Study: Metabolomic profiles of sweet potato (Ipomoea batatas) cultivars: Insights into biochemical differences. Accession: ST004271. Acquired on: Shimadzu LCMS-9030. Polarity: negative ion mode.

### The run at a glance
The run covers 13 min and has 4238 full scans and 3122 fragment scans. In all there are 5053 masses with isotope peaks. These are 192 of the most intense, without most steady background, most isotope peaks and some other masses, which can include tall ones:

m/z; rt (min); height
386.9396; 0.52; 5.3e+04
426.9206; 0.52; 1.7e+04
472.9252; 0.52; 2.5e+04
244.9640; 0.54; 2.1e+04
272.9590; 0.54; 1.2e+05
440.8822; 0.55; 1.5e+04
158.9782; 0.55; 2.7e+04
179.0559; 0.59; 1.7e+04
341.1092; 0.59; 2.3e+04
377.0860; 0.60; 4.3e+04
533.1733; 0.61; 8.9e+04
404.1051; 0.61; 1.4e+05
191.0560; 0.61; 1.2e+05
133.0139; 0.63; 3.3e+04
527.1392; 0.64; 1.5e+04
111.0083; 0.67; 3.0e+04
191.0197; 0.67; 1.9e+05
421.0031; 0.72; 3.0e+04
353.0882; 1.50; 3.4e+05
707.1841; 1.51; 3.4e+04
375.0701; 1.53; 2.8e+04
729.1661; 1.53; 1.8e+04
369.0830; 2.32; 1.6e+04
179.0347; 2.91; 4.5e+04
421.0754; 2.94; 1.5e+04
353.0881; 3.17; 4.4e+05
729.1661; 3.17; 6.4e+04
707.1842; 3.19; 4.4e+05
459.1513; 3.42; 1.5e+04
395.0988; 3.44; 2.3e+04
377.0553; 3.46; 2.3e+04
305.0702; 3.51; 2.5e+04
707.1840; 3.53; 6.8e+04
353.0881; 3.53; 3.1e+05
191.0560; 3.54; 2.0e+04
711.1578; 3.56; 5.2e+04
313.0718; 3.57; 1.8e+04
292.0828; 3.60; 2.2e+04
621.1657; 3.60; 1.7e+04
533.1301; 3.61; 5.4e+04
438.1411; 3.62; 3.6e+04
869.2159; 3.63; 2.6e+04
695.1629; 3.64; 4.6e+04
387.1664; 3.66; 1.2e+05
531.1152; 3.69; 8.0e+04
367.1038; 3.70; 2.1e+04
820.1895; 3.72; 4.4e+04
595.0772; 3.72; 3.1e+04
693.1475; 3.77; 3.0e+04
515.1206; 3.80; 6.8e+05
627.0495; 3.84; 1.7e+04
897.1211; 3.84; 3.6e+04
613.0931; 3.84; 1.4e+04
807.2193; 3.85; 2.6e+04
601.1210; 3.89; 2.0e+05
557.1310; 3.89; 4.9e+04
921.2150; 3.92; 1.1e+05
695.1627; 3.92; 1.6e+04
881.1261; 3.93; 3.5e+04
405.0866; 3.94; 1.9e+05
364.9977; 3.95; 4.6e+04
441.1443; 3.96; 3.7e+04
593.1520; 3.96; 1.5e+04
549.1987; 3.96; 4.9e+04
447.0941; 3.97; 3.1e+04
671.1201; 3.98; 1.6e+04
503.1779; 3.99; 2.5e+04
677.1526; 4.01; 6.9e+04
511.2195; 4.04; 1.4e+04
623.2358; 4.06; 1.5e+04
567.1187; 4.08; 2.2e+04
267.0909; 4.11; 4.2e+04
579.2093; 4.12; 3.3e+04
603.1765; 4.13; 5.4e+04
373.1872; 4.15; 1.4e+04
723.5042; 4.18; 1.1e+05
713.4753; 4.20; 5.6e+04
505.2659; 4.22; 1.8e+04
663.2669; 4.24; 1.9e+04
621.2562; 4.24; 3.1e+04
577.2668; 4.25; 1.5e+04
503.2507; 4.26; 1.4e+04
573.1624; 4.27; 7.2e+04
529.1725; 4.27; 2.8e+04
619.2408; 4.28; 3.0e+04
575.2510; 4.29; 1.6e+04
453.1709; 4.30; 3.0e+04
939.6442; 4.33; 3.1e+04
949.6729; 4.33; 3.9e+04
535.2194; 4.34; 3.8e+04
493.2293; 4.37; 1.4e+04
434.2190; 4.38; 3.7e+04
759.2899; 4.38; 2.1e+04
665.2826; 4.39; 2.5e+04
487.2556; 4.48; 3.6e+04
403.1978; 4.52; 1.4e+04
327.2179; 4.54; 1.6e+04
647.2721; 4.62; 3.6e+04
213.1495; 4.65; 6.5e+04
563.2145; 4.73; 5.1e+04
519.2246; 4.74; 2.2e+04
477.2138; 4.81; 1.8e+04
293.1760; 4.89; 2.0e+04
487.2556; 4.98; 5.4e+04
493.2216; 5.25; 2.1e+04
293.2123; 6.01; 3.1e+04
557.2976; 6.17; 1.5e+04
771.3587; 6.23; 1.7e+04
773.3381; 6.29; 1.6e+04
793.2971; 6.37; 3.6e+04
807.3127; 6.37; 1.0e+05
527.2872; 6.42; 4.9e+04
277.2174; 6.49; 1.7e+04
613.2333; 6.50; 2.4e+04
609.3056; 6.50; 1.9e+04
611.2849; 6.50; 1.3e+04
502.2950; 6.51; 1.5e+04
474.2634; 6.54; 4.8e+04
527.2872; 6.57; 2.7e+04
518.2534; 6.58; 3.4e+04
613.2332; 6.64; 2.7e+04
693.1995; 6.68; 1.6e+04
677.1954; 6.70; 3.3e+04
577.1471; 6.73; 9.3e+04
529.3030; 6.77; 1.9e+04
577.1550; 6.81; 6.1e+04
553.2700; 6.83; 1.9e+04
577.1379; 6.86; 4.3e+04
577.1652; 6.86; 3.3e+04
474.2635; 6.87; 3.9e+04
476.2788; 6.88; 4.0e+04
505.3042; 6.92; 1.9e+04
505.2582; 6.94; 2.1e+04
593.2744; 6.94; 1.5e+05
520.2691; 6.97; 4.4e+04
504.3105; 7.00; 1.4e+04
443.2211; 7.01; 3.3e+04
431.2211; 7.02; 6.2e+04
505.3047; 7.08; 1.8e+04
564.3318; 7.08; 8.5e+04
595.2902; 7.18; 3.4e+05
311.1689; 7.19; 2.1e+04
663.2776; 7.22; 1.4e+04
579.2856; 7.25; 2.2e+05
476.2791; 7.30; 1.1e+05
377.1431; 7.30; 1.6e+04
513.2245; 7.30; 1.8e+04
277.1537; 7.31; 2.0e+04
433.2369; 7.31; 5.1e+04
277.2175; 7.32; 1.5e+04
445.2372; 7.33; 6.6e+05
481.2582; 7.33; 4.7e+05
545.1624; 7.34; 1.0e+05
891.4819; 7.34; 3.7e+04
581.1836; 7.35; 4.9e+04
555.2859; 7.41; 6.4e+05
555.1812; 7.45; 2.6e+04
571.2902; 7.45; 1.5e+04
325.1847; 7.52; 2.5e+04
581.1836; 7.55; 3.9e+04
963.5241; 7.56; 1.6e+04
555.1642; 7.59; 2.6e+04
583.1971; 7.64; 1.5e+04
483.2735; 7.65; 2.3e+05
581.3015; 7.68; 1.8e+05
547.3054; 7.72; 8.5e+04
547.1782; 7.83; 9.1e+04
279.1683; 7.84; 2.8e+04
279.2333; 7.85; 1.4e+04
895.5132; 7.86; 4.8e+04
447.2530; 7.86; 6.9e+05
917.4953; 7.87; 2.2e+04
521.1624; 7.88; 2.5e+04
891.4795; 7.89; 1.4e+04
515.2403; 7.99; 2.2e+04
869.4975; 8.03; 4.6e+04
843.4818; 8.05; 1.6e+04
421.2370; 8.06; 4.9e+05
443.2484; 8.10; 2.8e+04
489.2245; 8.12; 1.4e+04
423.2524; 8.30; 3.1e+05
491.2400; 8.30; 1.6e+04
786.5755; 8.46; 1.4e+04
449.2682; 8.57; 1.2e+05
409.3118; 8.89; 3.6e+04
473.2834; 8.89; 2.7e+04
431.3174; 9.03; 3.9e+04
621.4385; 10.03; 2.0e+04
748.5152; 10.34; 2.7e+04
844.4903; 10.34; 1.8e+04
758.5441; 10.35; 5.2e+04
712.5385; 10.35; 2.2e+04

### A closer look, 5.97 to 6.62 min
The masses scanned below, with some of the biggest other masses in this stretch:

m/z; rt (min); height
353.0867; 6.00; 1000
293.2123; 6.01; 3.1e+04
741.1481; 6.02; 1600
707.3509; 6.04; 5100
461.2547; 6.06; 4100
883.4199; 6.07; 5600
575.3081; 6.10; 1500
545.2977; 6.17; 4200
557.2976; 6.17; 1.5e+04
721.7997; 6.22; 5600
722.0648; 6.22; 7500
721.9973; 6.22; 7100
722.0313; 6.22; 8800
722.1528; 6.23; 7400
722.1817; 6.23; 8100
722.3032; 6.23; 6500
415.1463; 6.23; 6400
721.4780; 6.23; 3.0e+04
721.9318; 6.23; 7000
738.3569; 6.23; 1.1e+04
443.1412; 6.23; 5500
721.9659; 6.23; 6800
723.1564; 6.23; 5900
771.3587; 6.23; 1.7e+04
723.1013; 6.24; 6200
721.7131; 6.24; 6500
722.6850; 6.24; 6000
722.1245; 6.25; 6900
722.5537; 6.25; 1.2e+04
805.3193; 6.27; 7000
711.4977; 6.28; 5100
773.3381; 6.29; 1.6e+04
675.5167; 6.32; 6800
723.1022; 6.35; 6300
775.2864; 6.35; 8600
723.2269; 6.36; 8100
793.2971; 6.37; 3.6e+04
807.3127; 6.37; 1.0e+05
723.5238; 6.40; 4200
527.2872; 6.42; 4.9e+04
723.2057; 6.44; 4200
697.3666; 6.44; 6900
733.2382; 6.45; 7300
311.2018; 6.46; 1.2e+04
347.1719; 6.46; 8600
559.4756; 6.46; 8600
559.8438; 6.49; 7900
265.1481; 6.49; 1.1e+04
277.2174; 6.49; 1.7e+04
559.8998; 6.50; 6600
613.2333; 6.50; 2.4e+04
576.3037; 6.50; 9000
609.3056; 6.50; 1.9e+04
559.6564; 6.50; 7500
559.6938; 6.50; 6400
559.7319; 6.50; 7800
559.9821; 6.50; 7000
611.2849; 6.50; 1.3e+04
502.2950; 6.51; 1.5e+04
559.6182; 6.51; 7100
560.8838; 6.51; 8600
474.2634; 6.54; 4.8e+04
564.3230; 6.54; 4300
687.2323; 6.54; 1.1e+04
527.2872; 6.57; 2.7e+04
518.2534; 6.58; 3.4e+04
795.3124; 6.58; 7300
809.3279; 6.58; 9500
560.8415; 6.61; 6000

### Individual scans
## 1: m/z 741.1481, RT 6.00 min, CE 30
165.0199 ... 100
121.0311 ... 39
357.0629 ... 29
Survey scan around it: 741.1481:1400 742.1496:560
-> [M-H]- of C38H30O16; best candidate, uncertain: O=C(O)c1ccc(C(=O)OCCOC(=O)c2ccc(C(=O)OCCOC(=O)c3ccc(C(=O)OCCOC(=O)c4ccc(C(=O)O)cc4)cc3)cc2)cc1. This scan alone may not settle the call.
Structure candidates for C38H30O16 [M-H]-, most likely first: O=C(O)c1ccc(C(=O)OCCOC(=O)c2ccc(C(=O)OCCOC(=O)c3ccc(C(=O)OCCOC(=O)c4ccc(C(=O)O)cc4)cc3)cc2)cc1, p=0.51; other, p=0.49
Peak assignments: 357.0629: C18H13O8-; 165.0199: C8H5O4-

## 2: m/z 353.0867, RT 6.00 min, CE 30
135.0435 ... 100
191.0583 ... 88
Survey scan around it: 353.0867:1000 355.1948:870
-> The ion is C16H17O9-. This scan alone may not settle the call. Much of the strong signal is not assigned to this ion.

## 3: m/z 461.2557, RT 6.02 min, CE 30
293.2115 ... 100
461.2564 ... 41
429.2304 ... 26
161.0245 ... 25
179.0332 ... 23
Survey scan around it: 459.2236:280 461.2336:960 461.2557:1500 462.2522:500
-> The ion is C26H37O7-.
Structure candidates for C26H38O7 [M-H]-, most likely first: COC(=O)C1C(=O)C(C)=C2OC3(CC2(C)C1CO)C(C)CCC1C(C)(C)OC(=O)CCC13C, p=0.14; Asnovolin B, COC(=O)C1C(=O)C(C)=C2OC3(CC2(CO)C1C)C(C)CCC1C(C)(C)OC(=O)CCC13C, p=0.05; other, p=0.81
Peak assignments: 461.2564: precursor; 293.2115: C18H29O3-; 161.0245: C9H5O3-

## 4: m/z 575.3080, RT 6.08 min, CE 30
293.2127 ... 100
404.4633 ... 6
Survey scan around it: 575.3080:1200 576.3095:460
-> Tentative composition C28H47O12-. This scan alone may not settle the call.
Peak assignments: 293.2127: C18H29O3-

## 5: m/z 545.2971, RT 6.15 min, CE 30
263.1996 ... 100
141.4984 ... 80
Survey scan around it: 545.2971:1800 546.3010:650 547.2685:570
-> Tentative composition C27H45O11-. This scan alone may not settle the call.
Structure candidates for C26H44O9 [M+HCOO]-, most likely first: Mupirocin, CC(=CC(=O)OCCCCCCCCC(=O)O)CC1OCC(CC2OC2C(C)C(C)O)C(O)C1O, p=0.19; other, p=0.81
Peak assignments: 263.1996: C17H27O2-

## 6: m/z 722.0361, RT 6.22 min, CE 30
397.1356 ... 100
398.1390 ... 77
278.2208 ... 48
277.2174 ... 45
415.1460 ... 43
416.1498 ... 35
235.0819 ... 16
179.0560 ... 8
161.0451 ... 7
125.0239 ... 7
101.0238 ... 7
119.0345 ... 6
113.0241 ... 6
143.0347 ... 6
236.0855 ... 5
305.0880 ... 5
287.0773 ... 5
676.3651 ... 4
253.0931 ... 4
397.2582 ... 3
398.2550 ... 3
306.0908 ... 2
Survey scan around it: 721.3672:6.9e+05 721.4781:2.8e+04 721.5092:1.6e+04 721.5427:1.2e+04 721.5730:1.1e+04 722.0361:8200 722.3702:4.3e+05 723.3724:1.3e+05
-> By mass alone: 113.0241 C5H5O3-, 101.0238 C4H5O3-. The spectrum may be mixed.

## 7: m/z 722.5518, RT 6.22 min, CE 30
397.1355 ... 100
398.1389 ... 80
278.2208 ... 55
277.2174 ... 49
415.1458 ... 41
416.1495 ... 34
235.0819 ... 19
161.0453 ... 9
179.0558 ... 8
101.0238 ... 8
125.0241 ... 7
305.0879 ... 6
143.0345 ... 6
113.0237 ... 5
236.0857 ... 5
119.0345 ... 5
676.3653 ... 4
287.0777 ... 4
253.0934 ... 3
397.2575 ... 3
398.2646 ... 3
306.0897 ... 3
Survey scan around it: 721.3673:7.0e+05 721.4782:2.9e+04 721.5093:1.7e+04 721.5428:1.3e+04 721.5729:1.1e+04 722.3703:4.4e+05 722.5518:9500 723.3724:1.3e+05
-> By mass alone: 113.0237 C5H5O3-, 101.0238 C4H5O3-. The spectrum may be mixed.

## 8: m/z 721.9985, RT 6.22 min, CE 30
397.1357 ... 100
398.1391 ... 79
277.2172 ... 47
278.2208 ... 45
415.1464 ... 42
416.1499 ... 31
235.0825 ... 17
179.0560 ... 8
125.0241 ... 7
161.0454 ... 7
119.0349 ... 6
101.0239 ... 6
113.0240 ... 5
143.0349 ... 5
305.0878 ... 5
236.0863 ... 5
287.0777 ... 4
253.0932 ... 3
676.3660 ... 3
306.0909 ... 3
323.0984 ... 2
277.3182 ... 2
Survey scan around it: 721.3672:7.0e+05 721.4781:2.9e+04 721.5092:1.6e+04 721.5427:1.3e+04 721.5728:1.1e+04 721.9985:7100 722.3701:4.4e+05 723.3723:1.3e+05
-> By mass alone: 113.0240 C5H5O3-, 101.0239 C4H5O3-. The spectrum may be mixed.

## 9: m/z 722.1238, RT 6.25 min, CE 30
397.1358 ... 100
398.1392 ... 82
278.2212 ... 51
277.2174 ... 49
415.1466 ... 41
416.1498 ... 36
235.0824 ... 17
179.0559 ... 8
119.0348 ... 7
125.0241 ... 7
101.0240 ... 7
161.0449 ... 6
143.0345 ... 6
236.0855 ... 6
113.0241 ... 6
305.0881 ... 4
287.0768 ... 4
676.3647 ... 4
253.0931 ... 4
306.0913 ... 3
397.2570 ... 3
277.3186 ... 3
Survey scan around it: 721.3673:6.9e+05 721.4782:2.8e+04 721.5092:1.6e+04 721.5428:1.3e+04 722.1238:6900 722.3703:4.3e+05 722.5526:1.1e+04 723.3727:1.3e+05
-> By mass alone: 113.0241 C5H5O3-, 101.0240 C4H5O3-. The spectrum may be mixed.

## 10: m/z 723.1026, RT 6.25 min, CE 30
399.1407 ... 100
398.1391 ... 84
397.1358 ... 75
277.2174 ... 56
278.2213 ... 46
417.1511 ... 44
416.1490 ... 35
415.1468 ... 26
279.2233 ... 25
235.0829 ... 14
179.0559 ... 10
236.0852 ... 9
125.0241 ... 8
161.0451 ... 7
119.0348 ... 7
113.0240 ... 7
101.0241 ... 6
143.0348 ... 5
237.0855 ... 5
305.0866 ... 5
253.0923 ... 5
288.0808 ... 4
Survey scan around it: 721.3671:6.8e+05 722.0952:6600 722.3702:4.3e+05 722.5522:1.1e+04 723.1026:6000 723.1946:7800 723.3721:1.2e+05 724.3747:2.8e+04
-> By mass alone: 113.0240 C5H5O3-, 101.0241 C4H5O3-. The spectrum may be mixed.

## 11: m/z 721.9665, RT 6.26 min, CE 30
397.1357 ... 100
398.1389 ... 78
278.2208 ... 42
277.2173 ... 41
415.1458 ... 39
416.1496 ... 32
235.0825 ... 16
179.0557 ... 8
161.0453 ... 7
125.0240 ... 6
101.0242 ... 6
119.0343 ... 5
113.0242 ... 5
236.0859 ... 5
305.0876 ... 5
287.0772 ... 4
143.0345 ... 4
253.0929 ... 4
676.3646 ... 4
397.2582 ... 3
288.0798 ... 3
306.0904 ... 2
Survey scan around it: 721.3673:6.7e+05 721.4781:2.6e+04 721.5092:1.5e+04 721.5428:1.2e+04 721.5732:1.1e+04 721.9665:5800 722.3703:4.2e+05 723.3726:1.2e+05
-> Reads as multiply charged ion. This ion alone may not settle the call. The spectrum may be mixed.

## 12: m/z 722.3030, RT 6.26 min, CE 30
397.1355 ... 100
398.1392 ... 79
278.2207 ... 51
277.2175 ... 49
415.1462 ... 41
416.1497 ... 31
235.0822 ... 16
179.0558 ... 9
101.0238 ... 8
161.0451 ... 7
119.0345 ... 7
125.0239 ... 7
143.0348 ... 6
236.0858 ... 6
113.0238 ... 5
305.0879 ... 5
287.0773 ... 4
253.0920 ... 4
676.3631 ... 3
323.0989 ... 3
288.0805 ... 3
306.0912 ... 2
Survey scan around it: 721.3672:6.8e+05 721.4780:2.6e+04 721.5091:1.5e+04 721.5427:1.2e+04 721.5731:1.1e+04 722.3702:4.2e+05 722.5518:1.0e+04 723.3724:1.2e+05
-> By mass alone: 113.0238 C5H5O3-, 101.0238 C4H5O3-. The spectrum may be mixed.

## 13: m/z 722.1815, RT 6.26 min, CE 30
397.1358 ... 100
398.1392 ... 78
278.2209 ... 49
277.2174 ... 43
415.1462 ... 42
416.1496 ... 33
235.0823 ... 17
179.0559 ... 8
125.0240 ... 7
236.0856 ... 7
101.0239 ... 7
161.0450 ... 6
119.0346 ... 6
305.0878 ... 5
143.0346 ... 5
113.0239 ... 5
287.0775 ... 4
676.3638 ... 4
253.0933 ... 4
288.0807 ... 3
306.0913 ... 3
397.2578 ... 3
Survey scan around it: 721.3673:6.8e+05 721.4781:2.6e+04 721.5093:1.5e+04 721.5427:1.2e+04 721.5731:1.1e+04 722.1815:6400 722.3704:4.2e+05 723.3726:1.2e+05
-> Reads as multiply charged ion. This ion alone may not settle the call. The spectrum may be mixed.

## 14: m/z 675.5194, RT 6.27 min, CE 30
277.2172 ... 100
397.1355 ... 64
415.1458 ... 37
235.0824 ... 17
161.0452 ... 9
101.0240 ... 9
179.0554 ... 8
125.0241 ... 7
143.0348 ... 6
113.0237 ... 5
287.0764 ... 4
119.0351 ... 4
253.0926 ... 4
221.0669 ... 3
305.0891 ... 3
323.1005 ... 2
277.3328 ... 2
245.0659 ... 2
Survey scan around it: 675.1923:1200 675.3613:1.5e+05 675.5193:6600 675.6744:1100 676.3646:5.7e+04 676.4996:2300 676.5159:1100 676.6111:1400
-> By mass alone: 113.0237 C5H5O3-, 101.0240 C4H5O3-. The spectrum may be mixed.

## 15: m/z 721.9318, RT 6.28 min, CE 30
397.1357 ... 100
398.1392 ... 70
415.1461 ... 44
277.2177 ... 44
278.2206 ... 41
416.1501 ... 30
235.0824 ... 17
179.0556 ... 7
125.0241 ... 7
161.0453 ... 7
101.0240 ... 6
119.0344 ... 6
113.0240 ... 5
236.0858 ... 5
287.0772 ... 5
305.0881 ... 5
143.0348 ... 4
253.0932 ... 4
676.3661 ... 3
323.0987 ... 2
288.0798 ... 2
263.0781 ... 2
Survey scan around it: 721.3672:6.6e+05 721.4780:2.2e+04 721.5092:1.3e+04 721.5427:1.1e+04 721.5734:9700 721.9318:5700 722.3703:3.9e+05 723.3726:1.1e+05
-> By mass alone: 113.0240 C5H5O3-, 101.0240 C4H5O3-. The spectrum may be mixed.

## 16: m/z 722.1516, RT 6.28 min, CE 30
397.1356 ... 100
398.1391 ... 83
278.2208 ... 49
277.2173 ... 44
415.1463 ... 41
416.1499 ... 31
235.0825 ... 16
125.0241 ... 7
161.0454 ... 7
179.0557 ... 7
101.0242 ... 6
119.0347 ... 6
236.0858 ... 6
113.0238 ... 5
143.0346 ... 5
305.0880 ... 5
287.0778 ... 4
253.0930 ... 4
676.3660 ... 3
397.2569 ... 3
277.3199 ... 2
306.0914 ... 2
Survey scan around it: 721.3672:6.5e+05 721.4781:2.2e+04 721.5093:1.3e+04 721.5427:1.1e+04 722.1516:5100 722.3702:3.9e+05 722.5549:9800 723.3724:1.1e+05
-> Reads as multiply charged ion. This ion alone may not settle the call. The spectrum may be mixed.

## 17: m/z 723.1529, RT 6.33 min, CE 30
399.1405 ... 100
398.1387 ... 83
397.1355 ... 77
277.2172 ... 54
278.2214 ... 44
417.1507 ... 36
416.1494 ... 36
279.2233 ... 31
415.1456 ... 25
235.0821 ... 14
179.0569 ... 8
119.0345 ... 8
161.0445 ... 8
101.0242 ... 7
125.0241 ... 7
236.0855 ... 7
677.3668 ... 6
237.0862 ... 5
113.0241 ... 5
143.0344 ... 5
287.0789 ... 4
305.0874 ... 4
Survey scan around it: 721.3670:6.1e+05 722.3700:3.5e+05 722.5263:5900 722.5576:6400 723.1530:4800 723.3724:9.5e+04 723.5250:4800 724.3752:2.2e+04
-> Reads as multiply charged ion. This ion alone may not settle the call. The spectrum may be mixed.

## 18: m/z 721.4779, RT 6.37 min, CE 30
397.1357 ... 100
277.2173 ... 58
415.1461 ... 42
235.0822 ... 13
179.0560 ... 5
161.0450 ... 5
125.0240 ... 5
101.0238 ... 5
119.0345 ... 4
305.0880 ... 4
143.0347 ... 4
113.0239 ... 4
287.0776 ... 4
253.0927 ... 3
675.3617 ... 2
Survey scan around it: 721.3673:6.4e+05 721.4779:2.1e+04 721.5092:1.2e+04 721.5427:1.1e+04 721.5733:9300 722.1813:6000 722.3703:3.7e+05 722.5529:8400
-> Formula candidates: C36H70N2O10P- 0.17. The spectrum may be mixed.

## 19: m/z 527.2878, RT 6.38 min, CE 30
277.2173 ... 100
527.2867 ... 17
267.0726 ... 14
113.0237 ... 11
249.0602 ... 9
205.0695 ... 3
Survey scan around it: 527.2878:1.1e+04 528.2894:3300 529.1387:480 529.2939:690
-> Likely formula C27H44O10 ([M-H]-, ion C27H43O10-).
Structure candidates for C27H44O10 [M-H]-, most likely first: CCC=CCC=CCC=CCCCCCCCC(=O)OCC(O)COC1OC(C(=O)O)C(O)C(O)C1O (in silico), p=0.13; other, p=0.87
Peak assignments: 527.2867: precursor; 277.2173: C18H29O2-; 267.0726: C9H15O9-; 249.0602: C9H13O8-; 113.0237: C5H5O3-

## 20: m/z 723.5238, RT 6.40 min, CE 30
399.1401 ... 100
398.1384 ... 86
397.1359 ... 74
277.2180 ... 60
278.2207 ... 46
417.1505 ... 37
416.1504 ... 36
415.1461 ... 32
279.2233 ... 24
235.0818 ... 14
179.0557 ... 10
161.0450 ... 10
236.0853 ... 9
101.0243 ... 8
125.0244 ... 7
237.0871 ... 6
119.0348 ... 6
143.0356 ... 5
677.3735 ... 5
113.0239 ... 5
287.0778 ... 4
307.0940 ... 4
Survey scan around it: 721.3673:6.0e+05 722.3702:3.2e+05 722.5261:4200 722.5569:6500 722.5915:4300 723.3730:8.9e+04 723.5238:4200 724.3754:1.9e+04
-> By mass alone: 125.0244 C6H5O3-, 101.0243 C4H5O3-. The spectrum may be mixed.

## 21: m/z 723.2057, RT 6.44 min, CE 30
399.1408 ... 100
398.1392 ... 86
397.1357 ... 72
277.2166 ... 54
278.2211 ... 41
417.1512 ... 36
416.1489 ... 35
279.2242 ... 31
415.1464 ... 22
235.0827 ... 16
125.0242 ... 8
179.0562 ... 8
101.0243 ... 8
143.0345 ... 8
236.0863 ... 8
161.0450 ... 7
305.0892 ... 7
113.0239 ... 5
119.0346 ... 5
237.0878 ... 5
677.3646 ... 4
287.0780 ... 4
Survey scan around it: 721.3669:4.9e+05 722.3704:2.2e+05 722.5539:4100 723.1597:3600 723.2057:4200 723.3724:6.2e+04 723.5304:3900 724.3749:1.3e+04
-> By mass alone: 113.0239 C5H5O3-, 101.0243 C4H5O3-. The spectrum may be mixed.

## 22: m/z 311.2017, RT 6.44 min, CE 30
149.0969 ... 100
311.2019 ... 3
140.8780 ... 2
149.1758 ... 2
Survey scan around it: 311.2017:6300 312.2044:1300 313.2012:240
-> Likely formula C21H28O2 ([M-H]-, ion C21H27O2-).
Peak assignments: 311.2019: precursor; 149.0969: C10H13O-

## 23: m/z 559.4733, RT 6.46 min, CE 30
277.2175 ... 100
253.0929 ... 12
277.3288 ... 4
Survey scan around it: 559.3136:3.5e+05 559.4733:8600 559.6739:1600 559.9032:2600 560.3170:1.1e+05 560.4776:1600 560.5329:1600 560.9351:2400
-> [M-H]- of C36H64O4; a weak lead is CCC=CCC=CCC=CCCCCCCCC(=O)OC(CCCCCCCC)CCCCCCCCC(=O)O or something close to it. Likely class: Fatty Acyls. The spectrum may be mixed.
Peak assignments: 277.2175: C18H29O2-

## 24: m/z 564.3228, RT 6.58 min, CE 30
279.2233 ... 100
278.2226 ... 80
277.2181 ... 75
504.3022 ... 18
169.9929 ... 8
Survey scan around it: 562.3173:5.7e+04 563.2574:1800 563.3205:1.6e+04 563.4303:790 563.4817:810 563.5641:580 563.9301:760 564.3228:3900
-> Likely the lipid LPC 18:3 (C26H48NO7P, [M+HCOO]-). The selected precursor is its M+2 isotope peak. The spectrum may be mixed.

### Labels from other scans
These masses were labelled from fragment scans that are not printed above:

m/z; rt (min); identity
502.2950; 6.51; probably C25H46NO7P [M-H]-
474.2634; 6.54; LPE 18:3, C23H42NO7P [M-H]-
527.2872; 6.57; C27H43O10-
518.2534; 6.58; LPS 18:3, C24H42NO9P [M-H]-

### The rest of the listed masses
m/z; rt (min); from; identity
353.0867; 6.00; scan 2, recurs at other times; probably C16H17O9- (the spectrum may be mixed) (perhaps background, or a peak's tail)
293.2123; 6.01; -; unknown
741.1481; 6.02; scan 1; tentatively O=C(O)c1ccc(C(=O)OCCOC(=O)c2ccc(C(=O)OCCOC(=O)c3ccc(C(=O)OCCOC(=O)c4ccc(C(=O)O)cc4)cc3)cc2)cc1, C38H30O16 [M-H]-, usually a lab contaminant
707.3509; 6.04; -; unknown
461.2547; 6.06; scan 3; C26H37O7-
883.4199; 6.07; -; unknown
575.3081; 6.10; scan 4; tentatively C28H47O12-
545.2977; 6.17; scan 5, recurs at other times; tentatively C27H45O11- (perhaps background, or a peak's tail)
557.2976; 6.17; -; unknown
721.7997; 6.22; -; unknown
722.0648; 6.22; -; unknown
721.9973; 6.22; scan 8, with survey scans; probably an isotope peak of 721.6733
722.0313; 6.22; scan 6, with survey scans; probably an isotope peak of 721.5426
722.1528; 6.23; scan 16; probably a multiply charged ion
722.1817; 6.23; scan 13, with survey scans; probably an isotope peak of 721.5092
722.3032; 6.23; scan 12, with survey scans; probably an isotope peak of 721.6434
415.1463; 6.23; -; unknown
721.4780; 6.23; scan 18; unknown
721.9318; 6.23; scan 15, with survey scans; probably an isotope peak of 721.6074
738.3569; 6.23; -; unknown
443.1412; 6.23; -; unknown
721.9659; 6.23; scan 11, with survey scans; probably an isotope peak of 721.6434
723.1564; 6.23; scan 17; probably a multiply charged ion
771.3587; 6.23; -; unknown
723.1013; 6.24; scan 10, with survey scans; probably an isotope peak of 722.5895
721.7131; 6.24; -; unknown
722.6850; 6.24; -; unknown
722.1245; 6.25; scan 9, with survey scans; probably an isotope peak of 721.7997
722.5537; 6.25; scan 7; unknown
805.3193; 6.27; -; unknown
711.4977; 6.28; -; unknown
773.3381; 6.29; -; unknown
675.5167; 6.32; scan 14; unknown
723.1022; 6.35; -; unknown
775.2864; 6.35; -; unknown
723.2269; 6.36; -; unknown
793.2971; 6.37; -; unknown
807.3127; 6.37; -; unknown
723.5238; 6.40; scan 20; unknown
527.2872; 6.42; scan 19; probably C27H44O10 [M-H]-
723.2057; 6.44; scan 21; unknown
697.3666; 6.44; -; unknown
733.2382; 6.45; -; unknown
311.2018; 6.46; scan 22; probably C21H28O2 [M-H]-
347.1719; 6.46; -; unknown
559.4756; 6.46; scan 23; tentatively CCC=CCC=CCC=CCCCCCCCC(=O)OC(CCCCCCCC)CCCCCCCCC(=O)O or an isomer, C36H64O4 [M-H]- (the spectrum may be mixed)
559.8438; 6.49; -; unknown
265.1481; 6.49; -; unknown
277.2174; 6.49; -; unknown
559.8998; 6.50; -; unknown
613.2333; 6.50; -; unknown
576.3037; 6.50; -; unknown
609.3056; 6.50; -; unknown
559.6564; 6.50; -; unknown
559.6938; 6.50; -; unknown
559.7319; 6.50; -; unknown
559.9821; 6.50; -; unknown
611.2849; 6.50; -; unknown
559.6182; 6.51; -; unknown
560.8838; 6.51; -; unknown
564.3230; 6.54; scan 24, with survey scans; probably an isotope peak of 563.3201
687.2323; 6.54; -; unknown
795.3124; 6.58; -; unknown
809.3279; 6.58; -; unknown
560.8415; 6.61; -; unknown